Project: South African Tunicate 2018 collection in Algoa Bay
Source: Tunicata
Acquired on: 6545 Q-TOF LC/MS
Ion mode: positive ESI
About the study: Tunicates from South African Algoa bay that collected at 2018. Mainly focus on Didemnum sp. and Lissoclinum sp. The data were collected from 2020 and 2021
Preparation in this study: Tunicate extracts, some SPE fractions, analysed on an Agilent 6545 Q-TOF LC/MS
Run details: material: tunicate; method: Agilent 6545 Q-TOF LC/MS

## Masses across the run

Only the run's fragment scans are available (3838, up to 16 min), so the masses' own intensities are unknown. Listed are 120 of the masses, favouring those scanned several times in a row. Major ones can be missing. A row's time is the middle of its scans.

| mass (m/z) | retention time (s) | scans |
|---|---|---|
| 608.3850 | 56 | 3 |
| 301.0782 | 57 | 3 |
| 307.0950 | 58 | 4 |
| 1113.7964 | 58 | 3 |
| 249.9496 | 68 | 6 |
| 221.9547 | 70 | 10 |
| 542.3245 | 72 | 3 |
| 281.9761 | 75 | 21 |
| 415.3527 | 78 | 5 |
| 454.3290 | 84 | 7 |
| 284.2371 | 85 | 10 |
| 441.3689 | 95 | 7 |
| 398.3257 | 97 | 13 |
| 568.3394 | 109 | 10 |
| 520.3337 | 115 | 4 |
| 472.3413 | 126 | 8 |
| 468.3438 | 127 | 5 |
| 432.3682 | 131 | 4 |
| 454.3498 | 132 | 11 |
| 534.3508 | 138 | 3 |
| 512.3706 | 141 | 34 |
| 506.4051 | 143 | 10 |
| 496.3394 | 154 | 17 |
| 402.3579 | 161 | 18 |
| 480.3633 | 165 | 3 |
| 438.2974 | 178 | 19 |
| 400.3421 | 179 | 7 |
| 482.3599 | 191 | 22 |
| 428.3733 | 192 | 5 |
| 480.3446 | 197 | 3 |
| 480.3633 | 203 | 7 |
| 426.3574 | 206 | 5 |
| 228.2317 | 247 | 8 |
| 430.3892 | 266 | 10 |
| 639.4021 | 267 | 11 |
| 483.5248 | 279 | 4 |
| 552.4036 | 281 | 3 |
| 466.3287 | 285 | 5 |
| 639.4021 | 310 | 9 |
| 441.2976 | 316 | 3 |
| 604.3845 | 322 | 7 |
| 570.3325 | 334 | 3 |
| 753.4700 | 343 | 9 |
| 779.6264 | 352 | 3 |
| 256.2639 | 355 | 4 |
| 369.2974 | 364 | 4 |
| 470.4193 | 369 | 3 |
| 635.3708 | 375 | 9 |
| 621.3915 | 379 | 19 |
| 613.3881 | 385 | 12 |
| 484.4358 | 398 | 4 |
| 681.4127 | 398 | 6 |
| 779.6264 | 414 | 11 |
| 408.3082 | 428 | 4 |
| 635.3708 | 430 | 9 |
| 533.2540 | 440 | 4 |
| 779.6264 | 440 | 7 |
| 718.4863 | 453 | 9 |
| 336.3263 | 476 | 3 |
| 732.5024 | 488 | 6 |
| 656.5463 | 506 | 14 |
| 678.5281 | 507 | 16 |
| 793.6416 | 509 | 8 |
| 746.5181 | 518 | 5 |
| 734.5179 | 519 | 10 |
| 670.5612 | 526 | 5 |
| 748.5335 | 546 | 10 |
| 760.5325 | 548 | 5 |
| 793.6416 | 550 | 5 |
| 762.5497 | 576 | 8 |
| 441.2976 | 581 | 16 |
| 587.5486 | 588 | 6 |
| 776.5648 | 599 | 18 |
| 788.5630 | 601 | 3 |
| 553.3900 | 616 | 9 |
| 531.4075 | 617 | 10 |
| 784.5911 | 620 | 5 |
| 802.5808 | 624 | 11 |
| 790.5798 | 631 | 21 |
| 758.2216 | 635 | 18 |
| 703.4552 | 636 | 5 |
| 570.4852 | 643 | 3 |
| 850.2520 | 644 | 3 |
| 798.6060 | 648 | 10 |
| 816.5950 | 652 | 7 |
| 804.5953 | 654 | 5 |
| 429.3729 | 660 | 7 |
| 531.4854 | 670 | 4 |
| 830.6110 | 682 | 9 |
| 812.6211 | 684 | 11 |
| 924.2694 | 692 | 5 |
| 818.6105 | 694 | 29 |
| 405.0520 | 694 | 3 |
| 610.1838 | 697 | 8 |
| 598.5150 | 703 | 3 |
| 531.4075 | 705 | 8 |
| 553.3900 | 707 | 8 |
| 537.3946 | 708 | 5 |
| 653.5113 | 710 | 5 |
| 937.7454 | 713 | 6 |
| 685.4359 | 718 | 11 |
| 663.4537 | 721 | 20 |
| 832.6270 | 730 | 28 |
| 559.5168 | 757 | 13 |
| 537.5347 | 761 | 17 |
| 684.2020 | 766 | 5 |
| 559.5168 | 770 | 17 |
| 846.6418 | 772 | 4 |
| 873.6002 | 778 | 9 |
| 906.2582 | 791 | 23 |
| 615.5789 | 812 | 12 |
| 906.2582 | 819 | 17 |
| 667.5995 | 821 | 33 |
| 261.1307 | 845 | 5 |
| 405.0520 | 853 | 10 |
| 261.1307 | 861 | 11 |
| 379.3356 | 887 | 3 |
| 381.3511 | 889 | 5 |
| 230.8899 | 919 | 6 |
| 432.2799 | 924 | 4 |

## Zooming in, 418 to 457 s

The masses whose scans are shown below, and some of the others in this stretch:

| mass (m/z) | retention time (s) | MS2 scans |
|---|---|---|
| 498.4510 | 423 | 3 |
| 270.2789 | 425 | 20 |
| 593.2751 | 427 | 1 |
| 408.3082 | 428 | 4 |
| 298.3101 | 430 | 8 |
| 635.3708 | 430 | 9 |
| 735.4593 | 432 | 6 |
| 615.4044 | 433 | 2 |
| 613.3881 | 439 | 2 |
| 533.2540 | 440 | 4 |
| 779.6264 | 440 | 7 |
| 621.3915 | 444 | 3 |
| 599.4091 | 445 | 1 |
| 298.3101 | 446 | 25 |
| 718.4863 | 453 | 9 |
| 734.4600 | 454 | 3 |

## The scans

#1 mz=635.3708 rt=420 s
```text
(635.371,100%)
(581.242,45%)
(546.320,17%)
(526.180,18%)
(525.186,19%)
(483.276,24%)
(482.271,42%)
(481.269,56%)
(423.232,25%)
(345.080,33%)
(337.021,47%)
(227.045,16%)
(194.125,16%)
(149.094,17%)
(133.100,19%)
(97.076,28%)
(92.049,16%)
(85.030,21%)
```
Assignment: By mass alone: 133.100 C10H13+, 97.076 C5H9N2+, 92.049 C6H6N+. Formula: undetermined. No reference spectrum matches.

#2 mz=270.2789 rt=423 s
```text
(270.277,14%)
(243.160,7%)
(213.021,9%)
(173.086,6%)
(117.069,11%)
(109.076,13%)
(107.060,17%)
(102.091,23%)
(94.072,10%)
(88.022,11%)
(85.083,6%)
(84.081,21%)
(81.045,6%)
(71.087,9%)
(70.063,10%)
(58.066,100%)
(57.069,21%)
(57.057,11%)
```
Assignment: Ion C17H36NO+, likely [M+H]+ of C17H35NO; structure open. (p = 0.81).
Peak formulas, by exact mass: 270.277: C17H36NO+ precursor | 102.091: C5H12NO+ | 84.081: C5H10N+ | 58.066: C3H8N+ | 57.069: C4H9+

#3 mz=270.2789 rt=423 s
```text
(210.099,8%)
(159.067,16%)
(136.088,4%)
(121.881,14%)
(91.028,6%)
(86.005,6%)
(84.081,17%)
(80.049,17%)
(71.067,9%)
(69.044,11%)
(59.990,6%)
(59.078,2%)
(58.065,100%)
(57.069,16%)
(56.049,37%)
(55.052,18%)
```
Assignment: Ion formula probably C17H36NO+. (p = 0.78).
Peak formulas, by exact mass: 84.081: C5H10N+ | 58.065: C3H8N+ | 57.069: C4H9+ | 56.049: C3H6N+

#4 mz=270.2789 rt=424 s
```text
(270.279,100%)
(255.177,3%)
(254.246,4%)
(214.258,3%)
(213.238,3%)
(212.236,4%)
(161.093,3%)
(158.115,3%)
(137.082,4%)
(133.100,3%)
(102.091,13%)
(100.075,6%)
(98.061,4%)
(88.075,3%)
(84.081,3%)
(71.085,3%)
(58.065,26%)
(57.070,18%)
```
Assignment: Ion C17H36NO+, likely [M]+ of C17H36NO; structure open. (p = 0.84).
Peak formulas, by exact mass: 270.279: C17H36NO+ precursor | 102.091: C5H12NO+ | 100.075: C5H10NO+ | 84.081: C5H10N+ | 71.085: C5H11+ | 58.065: C3H8N+ | 57.070: C4H9+
Ranked candidates for C17H36NO [M]+: dodecyl-[(E)-3-hydroxyprop-1-enyl]-dimethylazanium, CCCCCCCCCCCC[N+](C)(C)C=CCO (27%) | dodecyl-dimethyl-(oxiran-2-ylmethyl)azanium, CCCCCCCCCCCC[N+](C)(C)CC1CO1 (10%) | dodecyl-dimethyl-(2-oxopropyl)azanium, CCCCCCCCCCCC[N+](C)(C)CC(C)=O (4%) | something else (59%)

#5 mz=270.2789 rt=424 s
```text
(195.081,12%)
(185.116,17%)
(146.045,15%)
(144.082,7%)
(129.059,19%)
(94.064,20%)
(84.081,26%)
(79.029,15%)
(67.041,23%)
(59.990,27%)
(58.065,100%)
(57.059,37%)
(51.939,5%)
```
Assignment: Ion formula probably C17H36NO+.

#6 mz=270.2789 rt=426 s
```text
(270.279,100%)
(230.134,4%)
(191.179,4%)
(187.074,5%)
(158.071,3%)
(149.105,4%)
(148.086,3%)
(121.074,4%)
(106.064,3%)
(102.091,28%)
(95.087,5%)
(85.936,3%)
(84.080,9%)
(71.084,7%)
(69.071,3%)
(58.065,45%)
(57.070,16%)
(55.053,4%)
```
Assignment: Ion formula probably C17H36NO+. A better scan would help confirm this. (p = 0.89).
Peak formulas, by exact mass: 270.279: C17H36NO+ precursor | 102.091: C5H12NO+ | 84.080: C5H10N+ | 69.071: C5H9+ | 58.065: C3H8N+ | 57.070: C4H9+

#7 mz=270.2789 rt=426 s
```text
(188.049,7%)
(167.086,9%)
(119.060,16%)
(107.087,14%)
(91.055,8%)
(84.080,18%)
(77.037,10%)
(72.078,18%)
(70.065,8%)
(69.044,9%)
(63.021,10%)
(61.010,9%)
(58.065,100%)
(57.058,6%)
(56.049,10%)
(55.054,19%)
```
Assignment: Ion formula probably C17H36NO+. (p = 0.75).
Peak formulas, by exact mass: 84.080: C5H10N+ | 70.065: C4H8N+ | 58.065: C3H8N+ | 56.049: C3H6N+ | 55.054: C4H7+

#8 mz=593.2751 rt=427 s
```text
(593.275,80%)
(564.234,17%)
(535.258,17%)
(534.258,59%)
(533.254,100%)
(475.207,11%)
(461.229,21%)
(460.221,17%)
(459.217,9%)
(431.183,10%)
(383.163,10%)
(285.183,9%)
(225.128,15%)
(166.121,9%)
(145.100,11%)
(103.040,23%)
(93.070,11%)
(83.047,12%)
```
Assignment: Ion formula probably C35H37N4O5+. A better scan would help confirm this. (p = 0.69).
Peak formulas, by exact mass: 593.275: C35H37N4O5+ precursor | 564.234: C33H32N4O5+• | 533.254: C33H33N4O3+ (loss of C2H4O2) | 475.207: C27H29N3O5+• | 461.229: C27H31N3O4+• | 460.221: C27H30N3O4+ | 383.163: C26H23O3+ | 225.128: C16H17O+ | 93.070: C7H9+

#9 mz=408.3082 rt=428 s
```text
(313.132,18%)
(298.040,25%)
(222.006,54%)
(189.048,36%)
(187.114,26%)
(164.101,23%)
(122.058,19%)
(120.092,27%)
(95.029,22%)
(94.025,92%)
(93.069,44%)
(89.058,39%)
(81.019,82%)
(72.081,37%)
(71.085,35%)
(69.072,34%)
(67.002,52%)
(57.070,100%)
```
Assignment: By mass alone: 72.081 C4H10N+, 71.085 C5H11+, 57.070 C4H9+. Formula: undetermined. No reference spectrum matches.

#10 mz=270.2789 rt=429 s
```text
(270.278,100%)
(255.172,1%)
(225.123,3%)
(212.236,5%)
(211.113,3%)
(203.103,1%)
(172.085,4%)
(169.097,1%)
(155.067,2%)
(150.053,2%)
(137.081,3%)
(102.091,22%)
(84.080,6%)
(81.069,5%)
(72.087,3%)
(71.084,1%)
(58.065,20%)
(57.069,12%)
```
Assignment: Ion C17H36NO+, likely [M]+ of C17H36NO; structure open. (p = 0.85).
Peak formulas, by exact mass: 270.278: C17H36NO+ precursor | 212.236: C14H30N+ (loss of C3H6O) | 102.091: C5H12NO+ | 84.080: C5H10N+ | 81.069: C6H9+ | 58.065: C3H8N+ | 57.069: C4H9+
Ranked candidates for C17H36NO [M]+: dodecyl-[(E)-3-hydroxyprop-1-enyl]-dimethylazanium, CCCCCCCCCCCC[N+](C)(C)C=CCO (27%) | dodecyl-dimethyl-(oxiran-2-ylmethyl)azanium, CCCCCCCCCCCC[N+](C)(C)CC1CO1 (10%) | dodecyl-dimethyl-(2-oxopropyl)azanium, CCCCCCCCCCCC[N+](C)(C)CC(C)=O (4%) | something else (59%)

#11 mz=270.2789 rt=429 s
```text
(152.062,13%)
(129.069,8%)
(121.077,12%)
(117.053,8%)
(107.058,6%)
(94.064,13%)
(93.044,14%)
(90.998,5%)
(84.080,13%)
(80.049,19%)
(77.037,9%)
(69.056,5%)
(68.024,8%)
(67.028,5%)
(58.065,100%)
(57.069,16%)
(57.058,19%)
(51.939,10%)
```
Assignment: Ion formula C17H36NO+; adduct and structure open. A better scan would help confirm this. (p = 0.98).
Peak formulas, by exact mass: 84.080: C5H10N+ | 58.065: C3H8N+

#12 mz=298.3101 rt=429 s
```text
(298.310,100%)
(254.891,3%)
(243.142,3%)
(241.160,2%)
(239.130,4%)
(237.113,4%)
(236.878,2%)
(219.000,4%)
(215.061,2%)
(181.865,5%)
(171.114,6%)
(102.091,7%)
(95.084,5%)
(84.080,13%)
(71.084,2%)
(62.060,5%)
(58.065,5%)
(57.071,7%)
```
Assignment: Ion formula C19H40NO+; adduct and structure open.

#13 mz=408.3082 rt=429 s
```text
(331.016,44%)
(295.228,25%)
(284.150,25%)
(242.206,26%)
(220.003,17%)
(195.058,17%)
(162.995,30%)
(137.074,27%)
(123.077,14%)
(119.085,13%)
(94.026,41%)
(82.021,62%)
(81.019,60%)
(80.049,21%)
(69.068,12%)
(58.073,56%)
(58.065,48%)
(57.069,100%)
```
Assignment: By mass alone: 119.085 C9H11+, 80.049 C5H6N+, 58.065 C3H8N+, 57.069 C4H9+. Formula: undetermined. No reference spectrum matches.

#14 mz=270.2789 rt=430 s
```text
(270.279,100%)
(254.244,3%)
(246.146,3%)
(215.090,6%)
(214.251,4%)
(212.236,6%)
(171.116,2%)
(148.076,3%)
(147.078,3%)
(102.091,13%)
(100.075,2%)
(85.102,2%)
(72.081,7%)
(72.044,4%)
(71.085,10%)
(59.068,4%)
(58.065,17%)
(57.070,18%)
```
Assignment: Ion C17H36NO+, likely [M]+ of C17H36NO; structure open. (p = 0.84).
Peak formulas, by exact mass: 270.279: C17H36NO+ precursor | 102.091: C5H12NO+ | 100.075: C5H10NO+ | 85.102: C6H13+ | 72.081: C4H10N+ | 72.044: C3H6NO+ | 71.085: C5H11+ | 58.065: C3H8N+ | 57.070: C4H9+
Ranked candidates for C17H36NO [M]+: dodecyl-[(E)-3-hydroxyprop-1-enyl]-dimethylazanium, CCCCCCCCCCCC[N+](C)(C)C=CCO (27%) | dodecyl-dimethyl-(oxiran-2-ylmethyl)azanium, CCCCCCCCCCCC[N+](C)(C)CC1CO1 (10%) | dodecyl-dimethyl-(2-oxopropyl)azanium, CCCCCCCCCCCC[N+](C)(C)CC(C)=O (4%) | something else (59%)

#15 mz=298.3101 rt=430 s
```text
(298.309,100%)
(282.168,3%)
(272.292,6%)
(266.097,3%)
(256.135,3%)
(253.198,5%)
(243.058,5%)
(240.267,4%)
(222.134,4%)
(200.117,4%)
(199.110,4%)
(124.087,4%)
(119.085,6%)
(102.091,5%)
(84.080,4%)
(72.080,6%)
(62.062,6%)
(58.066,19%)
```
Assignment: Ion formula C19H40NO+; adduct and structure open.

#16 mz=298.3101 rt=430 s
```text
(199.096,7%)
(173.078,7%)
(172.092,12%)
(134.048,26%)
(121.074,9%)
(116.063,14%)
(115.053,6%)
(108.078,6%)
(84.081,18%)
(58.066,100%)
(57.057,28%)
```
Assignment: Ion C19H40NO+, likely [M+H]+ of C19H39NO; structure open. (p = 0.84).
Peak formulas, by exact mass: 84.081: C5H10N+ | 58.066: C3H8N+

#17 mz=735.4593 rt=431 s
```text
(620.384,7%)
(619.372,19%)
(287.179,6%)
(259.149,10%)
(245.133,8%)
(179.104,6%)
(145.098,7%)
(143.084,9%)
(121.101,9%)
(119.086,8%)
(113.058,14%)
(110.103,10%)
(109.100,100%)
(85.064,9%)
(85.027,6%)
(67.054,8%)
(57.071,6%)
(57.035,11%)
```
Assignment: Ion formula probably C46H64NaO6+. (p = 0.57).
Peak formulas, by exact mass: 619.372: C40H52NaO4+ | 287.179: C22H23+ | 259.149: C20H19+ | 245.133: C19H17+ | 179.104: C9H16NaO2+ | 121.101: C9H13+ | 119.086: C9H11+ | 109.100: C8H13+ | 67.054: C5H7+ | 57.071: C4H9+
Ranked candidates for C46H64O6 [M+Na]+: 19'-Hexanoyloxyisomytiloxanthin, CCCCCC(=O)OCC(C#CC1=C(C)CC(O)CC1(C)C)=CC=CC(C)=CC=CC=C(C)C=CC=C(C)C(=O)CC1(O)C(C)CC(=O)CC1(C)C (20%) | something else (80%)

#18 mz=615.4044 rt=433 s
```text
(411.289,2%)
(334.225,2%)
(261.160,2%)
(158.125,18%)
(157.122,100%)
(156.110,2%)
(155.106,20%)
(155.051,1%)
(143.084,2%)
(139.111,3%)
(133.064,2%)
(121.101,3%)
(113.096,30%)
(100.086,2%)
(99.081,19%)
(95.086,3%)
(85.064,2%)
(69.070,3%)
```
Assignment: Ranked ion formulas (unconfirmed): C40H55O5+, score 0.56. Top candidate: [M+H]+ of C40H54O5. Under C40H55O5+: fragments: 157.122 C9H17O2+, 155.106 C9H15O2+, 113.096 C7H13O+, 99.081 C6H11O+. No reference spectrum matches.

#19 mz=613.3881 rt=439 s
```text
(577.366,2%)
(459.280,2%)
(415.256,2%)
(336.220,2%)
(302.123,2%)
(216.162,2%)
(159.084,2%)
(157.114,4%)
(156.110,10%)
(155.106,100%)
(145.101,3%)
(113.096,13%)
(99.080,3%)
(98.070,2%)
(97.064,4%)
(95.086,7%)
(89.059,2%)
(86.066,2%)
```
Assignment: Ion formula probably C40H53O5+. (p = 0.81).
Peak formulas, by exact mass: 155.106: C9H15O2+ | 113.096: C7H13O+ | 95.086: C7H11+

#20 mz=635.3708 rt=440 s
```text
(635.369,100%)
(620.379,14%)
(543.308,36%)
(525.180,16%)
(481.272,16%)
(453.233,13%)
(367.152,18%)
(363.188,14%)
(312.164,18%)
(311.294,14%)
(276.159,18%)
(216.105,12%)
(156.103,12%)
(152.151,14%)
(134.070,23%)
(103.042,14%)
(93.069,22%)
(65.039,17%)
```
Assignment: Ion formula probably C40H52NaO5+. Another ion of the same compound would help confirm this.

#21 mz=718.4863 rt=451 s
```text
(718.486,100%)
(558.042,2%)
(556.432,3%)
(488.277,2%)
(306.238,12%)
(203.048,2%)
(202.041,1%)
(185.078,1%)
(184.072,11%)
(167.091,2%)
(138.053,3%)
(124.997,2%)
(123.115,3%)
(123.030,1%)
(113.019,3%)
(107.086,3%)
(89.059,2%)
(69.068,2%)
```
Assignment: Mass differences fit C6H10O5 to 556.432. By mass alone: 89.059 C4H9O2+. Formula: undetermined. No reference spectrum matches.

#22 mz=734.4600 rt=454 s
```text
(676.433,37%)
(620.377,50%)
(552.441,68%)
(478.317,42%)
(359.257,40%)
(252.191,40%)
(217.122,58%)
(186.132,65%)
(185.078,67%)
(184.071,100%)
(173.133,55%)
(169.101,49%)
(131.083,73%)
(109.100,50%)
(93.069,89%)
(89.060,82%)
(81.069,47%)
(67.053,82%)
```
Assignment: By mass alone: 173.133 C13H17+, 169.101 C13H13+, 109.100 C8H13+, 89.060 C4H9O2+, 67.053 C5H7+. Formula: undetermined. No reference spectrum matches.

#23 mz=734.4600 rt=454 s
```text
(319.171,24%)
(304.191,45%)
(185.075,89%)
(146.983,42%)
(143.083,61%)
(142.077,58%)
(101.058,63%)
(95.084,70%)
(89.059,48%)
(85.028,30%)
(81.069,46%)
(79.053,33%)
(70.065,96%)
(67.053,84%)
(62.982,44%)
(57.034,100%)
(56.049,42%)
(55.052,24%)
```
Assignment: By mass alone: 89.059 C4H9O2+, 85.028 C4H5O2+, 79.053 C6H7+, 70.065 C4H8N+, 57.034 C3H5O+, 56.049 C3H6N+. Formula: undetermined. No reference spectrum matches.

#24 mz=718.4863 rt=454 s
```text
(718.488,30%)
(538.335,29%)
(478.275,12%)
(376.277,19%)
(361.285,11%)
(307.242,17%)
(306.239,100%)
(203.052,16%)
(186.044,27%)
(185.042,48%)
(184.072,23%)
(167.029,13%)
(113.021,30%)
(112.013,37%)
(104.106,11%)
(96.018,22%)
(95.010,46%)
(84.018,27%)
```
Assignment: By mass alone: 104.106 C5H14NO+. Formula: undetermined. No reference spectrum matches.

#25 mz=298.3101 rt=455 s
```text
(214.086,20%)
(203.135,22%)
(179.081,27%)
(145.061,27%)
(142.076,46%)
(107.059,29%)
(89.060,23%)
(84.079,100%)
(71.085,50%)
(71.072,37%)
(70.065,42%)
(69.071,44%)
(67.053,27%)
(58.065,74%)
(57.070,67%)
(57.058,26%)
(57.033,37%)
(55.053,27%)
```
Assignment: Ion formula probably C19H40NO+.

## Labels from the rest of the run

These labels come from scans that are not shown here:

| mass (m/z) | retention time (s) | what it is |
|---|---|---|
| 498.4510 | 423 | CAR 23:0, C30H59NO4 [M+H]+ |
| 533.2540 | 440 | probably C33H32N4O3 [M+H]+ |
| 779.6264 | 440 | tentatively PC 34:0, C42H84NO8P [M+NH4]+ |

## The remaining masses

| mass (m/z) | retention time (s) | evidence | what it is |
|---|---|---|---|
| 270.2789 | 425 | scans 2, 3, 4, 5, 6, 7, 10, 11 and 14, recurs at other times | probably C17H35NO [M+H]+ (perhaps background, or a peak's tail) |
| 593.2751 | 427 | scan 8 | tentatively C35H37N4O5+ |
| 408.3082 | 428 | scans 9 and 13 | unknown |
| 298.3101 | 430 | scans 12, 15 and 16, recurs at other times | probably C19H39NO [M+H]+ (perhaps background, or a peak's tail) |
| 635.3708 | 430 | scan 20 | tentatively C40H52NaO5+ |
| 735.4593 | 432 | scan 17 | tentatively C46H64NaO6+ |
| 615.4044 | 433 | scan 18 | unknown |
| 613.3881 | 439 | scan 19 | tentatively C40H53O5+ |
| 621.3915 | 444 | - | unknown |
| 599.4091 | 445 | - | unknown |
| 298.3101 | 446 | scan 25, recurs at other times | tentatively C19H40NO+ (perhaps background, or a peak's tail) |
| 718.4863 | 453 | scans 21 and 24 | unknown |
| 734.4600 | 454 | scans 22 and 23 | unknown |